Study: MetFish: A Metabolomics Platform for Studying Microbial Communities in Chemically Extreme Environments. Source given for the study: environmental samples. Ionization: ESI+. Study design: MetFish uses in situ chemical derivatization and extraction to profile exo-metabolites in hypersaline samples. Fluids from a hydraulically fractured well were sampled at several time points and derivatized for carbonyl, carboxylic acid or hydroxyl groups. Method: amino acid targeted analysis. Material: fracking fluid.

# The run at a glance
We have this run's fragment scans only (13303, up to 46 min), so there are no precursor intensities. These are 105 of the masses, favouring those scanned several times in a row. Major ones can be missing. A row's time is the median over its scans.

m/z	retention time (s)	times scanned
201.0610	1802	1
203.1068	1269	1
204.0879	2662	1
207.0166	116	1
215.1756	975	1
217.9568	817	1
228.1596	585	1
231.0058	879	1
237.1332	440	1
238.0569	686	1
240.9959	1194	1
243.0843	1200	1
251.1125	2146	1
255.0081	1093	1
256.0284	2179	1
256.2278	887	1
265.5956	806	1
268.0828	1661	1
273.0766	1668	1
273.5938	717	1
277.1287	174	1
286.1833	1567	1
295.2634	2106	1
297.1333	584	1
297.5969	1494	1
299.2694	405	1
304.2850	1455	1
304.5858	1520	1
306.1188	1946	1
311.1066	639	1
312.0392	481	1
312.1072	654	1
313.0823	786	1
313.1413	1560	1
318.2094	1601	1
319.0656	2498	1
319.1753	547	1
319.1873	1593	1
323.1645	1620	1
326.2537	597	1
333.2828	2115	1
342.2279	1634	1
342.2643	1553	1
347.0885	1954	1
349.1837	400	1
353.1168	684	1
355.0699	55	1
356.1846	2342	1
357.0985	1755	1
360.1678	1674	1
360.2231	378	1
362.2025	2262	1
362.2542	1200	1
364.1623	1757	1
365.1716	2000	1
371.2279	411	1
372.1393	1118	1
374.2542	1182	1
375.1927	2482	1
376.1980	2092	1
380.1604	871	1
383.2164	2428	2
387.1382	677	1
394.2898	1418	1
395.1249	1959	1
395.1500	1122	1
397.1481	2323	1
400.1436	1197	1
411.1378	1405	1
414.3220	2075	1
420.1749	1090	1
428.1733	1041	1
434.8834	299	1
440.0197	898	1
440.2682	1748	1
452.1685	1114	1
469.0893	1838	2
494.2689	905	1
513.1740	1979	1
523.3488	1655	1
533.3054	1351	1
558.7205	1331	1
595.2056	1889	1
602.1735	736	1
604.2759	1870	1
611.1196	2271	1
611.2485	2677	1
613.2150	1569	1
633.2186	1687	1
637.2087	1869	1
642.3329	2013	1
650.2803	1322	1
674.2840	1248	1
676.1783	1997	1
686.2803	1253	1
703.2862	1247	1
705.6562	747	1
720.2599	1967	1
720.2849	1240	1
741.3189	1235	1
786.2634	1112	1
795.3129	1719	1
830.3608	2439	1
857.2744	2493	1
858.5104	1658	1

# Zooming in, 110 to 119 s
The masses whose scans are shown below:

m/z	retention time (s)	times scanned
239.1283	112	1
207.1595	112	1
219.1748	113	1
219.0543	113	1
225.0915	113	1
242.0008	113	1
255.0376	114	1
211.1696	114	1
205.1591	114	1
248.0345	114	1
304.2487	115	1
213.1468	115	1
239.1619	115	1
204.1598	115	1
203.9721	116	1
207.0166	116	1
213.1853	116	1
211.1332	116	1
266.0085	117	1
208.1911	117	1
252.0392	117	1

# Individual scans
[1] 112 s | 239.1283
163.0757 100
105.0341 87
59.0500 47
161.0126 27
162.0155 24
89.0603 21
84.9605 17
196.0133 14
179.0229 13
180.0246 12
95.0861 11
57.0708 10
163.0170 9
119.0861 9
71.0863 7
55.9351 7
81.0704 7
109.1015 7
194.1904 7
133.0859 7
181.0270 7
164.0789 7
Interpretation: The ion is C13H19O4+. Estimated probability 0.98. Likely class: Benzene and substituted derivatives.
Possible structures for C13H18O4 [M+H]+ (probability): 1-(2-hydroxypropoxy)propan-2-yl benzoate, CC(O)COCC(C)OC(=O)c1ccccc1 (0.11); 1-(1-hydroxypropan-2-yloxy)propan-2-yl benzoate, CC(CO)OCC(C)OC(=O)c1ccccc1 (0.03); none of these (0.86)
Assigned peaks: 57.0708: C4H9+ loss of C9H10O4; 59.0500: C3H7O+ loss of C10H12O3; 71.0863: C5H11+ loss of C8H8O4; 81.0704: C6H9+ loss of C7H10O4; 89.0603: C4H9O2+ loss of C9H10O2; 95.0861: C7H11+ loss of C6H8O4; 105.0341: C7H5O+ loss of C6H14O3; 109.1015: C8H13+ loss of C5H6O4; 119.0861: C9H11+ loss of C4H8O4; 133.0859: C6H13O3+ loss of C7H6O; 163.0757: C10H11O2+ loss of C3H8O2

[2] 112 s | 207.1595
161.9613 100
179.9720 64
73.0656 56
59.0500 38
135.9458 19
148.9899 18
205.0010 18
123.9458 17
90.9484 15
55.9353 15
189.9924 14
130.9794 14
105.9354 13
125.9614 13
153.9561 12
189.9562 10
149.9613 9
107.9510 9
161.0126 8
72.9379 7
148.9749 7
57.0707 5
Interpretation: Ion C10H23O4+, likely [M+H]+ of C10H22O4; structure open. Much of the strong signal is not assigned to this ion.

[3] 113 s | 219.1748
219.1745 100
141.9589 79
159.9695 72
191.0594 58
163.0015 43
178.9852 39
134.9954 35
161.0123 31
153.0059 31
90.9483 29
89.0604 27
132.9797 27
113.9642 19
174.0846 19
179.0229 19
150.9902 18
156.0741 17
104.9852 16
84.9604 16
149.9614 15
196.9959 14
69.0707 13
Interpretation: Ion formula probably C15H23O+. This spectrum alone may not be enough to confirm it. Much of the strong signal is not assigned to this ion.

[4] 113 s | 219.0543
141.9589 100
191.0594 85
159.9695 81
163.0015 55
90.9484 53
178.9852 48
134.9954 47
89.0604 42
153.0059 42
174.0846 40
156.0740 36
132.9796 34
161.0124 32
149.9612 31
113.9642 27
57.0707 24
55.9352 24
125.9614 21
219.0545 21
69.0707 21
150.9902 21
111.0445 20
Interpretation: Reads as metal adduct ion. Estimated probability 0.53.

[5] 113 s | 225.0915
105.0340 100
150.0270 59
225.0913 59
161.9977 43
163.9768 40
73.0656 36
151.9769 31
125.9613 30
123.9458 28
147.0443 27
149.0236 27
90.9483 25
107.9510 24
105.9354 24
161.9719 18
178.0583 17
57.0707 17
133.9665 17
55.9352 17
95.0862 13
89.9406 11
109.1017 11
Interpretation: Ion C15H13O2+, likely [M+H]+ of C15H12O2; structure open. Much of the strong signal is not assigned to this ion.

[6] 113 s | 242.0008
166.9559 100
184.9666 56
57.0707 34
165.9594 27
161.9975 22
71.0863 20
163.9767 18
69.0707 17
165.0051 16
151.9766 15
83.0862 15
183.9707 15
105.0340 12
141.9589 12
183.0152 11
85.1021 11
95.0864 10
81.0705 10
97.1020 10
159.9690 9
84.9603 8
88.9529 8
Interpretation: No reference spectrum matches. Formula: undetermined.

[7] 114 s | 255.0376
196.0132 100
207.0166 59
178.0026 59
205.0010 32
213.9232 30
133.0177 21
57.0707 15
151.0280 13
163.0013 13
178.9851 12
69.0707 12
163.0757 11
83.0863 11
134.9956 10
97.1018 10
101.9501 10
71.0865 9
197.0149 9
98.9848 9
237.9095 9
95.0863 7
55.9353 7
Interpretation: Reads as metal adduct ion. Estimated probability 0.55.

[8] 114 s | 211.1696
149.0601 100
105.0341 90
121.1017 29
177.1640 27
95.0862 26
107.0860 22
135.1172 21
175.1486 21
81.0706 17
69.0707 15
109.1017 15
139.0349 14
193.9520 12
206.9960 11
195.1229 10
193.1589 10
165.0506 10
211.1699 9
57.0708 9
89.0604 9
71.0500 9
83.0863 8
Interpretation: Ion C13H23O2+, likely [M+H]+ of C13H22O2; structure open.

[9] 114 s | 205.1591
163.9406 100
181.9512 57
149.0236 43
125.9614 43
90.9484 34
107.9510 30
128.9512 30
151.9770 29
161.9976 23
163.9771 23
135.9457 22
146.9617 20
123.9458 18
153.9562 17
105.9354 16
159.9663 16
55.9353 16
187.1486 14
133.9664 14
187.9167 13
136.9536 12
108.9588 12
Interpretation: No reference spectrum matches. Formula: undetermined. Precursor loses H2O to 187.1486.

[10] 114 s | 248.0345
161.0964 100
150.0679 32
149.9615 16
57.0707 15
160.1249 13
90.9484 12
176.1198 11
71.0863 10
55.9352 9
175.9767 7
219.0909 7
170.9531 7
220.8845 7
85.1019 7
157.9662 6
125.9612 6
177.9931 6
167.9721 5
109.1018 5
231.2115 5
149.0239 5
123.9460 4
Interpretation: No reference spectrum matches. Formula: undetermined. Fragments with one fitting formula: 57.0707 C4H9+.

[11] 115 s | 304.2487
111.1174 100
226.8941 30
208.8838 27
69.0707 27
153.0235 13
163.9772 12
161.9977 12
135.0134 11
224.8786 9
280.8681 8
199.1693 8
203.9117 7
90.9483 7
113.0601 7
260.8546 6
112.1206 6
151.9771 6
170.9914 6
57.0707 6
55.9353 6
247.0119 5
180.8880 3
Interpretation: Ion C16H34NO4+, likely [M+NH4]+ of C16H30O4; structure open. Estimated probability 0.99.
Assigned peaks: 57.0707: C4H9+; 69.0707: C5H9+; 111.1174: C8H15+ loss of C8H19NO4; 113.0601: C6H9O2+

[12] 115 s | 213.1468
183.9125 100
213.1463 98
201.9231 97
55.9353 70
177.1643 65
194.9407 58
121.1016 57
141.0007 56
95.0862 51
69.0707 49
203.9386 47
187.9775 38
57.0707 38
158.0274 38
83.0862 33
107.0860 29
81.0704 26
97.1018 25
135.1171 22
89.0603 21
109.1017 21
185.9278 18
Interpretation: Ion formula probably C10H22NaO3+. Another ion of the same compound would help confirm this. Much of the strong signal is not assigned to this ion.

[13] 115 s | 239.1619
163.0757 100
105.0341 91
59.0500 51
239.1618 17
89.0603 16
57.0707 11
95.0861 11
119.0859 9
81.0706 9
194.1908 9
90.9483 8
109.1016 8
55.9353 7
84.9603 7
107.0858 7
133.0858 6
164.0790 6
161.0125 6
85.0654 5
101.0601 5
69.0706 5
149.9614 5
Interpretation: Ion formula probably C12H24NaO3+. This spectrum alone may not be enough to confirm it.

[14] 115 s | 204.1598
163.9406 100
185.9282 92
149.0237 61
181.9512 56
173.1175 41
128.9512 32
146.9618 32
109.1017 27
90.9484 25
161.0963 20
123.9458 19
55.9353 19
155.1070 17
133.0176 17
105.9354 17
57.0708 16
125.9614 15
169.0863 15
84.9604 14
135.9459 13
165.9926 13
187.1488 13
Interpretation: Ion C10H22NO3+, likely [M+NH4]+ of C10H18O3; structure open. Much of the strong signal is not assigned to this ion.

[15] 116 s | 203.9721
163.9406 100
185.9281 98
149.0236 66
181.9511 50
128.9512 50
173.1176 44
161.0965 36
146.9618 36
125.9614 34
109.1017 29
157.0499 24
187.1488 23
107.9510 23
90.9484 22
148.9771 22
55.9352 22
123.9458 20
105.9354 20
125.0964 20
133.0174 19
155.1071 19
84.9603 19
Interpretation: Probably not a sample metabolite as such: iron adduct ion, FeC5H8O5+. Estimated probability 0.92.

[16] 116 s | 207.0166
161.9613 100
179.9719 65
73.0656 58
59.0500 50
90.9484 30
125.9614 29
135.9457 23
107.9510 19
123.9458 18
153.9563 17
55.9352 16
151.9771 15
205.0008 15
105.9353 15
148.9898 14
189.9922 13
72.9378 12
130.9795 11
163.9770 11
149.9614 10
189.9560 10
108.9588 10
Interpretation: Reads as inorganic or metal-containing ion. Estimated probability 0.80.

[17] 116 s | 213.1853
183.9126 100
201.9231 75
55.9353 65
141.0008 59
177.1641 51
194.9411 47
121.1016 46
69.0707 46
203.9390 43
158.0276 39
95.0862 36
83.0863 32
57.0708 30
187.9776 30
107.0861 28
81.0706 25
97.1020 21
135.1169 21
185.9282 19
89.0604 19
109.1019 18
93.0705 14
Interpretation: Ion C13H25O2+, likely [M+H]+ of C13H24O2; structure open. Much of the strong signal is not assigned to this ion.

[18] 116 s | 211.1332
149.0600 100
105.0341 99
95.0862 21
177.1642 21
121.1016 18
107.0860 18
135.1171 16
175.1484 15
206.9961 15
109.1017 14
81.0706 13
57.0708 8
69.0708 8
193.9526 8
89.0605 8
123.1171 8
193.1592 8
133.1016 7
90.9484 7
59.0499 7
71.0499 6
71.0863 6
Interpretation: Ion C12H19O3+, likely [M+H]+ of C12H18O3; structure open. Estimated probability 0.95.
Assigned peaks: 57.0708: C4H9+ loss of C8H10O3; 59.0499: C3H7O+ loss of C9H12O2; 69.0708: C5H9+ loss of C7H10O3; 71.0499: C4H7O+ loss of C8H12O2; 71.0863: C5H11+ loss of C7H8O3; 81.0706: C6H9+ loss of C6H10O3; 95.0862: C7H11+ loss of C5H8O3; 105.0341: C7H5O+; 107.0860: C8H11+ loss of C4H8O3; 109.1017: C8H13+ loss of C4H6O3; 121.1016: C9H13+ loss of C3H6O3; 123.1171: C9H15+ loss of C3H4O3; 133.1016: C10H13+ loss of C2H6O3; 135.1171: C10H15+ loss of C2H4O3; 149.0600: C9H9O2+

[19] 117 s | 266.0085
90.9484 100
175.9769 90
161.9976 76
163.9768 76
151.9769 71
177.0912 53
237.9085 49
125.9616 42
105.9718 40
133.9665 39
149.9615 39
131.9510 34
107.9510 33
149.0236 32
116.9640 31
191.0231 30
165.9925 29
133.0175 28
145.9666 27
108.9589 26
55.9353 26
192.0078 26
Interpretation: Reads as inorganic or metal-containing ion. Estimated probability 0.80.

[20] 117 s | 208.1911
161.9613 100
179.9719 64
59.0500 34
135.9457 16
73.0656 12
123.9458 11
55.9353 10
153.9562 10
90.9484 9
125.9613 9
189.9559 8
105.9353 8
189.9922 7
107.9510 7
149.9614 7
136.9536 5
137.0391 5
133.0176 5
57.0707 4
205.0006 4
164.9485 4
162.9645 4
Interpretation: Ion C10H26NO3+, likely [M+NH4]+ of C10H22O3; structure open. Much of the strong signal is not assigned to this ion.

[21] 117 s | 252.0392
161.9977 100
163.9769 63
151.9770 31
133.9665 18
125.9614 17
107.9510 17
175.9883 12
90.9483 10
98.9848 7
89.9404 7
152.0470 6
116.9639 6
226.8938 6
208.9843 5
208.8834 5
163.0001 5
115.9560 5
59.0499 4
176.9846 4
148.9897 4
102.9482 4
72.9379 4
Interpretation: Reads as inorganic or metal-containing ion. Estimated probability 0.80.

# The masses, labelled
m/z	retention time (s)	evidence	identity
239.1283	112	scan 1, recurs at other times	C13H19O4+ (perhaps background, or a peak's tail)
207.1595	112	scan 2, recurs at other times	probably C10H22O4 [M+H]+ (the spectrum may be mixed) (perhaps background, or a peak's tail)
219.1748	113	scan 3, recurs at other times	tentatively C15H23O+ (the spectrum may be mixed) (perhaps background, or a peak's tail)
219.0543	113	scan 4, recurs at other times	probably a metal adduct ion (perhaps background, or a peak's tail)
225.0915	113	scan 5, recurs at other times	probably C15H12O2 [M+H]+ (the spectrum may be mixed) (perhaps background, or a peak's tail)
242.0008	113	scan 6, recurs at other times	no label (perhaps background, or a peak's tail)
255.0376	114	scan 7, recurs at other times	probably a metal adduct ion (perhaps background, or a peak's tail)
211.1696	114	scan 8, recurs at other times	probably C13H22O2 [M+H]+ (perhaps background, or a peak's tail)
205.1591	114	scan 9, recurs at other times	no label (perhaps background, or a peak's tail)
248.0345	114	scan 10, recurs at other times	no label (perhaps background, or a peak's tail)
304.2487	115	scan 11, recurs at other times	probably C16H30O4 [M+NH4]+ (perhaps background, or a peak's tail)
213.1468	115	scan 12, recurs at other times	tentatively C10H22NaO3+ (the spectrum may be mixed) (perhaps background, or a peak's tail)
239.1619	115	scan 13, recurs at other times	tentatively C12H24NaO3+ (perhaps background, or a peak's tail)
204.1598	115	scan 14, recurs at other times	probably C10H18O3 [M+NH4]+ (the spectrum may be mixed) (perhaps background, or a peak's tail)
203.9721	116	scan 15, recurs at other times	probably an iron adduct ion (perhaps background, or a peak's tail)
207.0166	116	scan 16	probably an inorganic or metal-containing ion
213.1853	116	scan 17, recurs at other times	probably C13H24O2 [M+H]+ (the spectrum may be mixed) (perhaps background, or a peak's tail)
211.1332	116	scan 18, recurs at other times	probably C12H18O3 [M+H]+ (perhaps background, or a peak's tail)
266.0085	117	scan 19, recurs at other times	probably an inorganic or metal-containing ion (perhaps background, or a peak's tail)
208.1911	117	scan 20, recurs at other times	probably C10H22O3 [M+NH4]+ (the spectrum may be mixed) (perhaps background, or a peak's tail)
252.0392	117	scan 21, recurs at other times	probably an inorganic or metal-containing ion (perhaps background, or a peak's tail)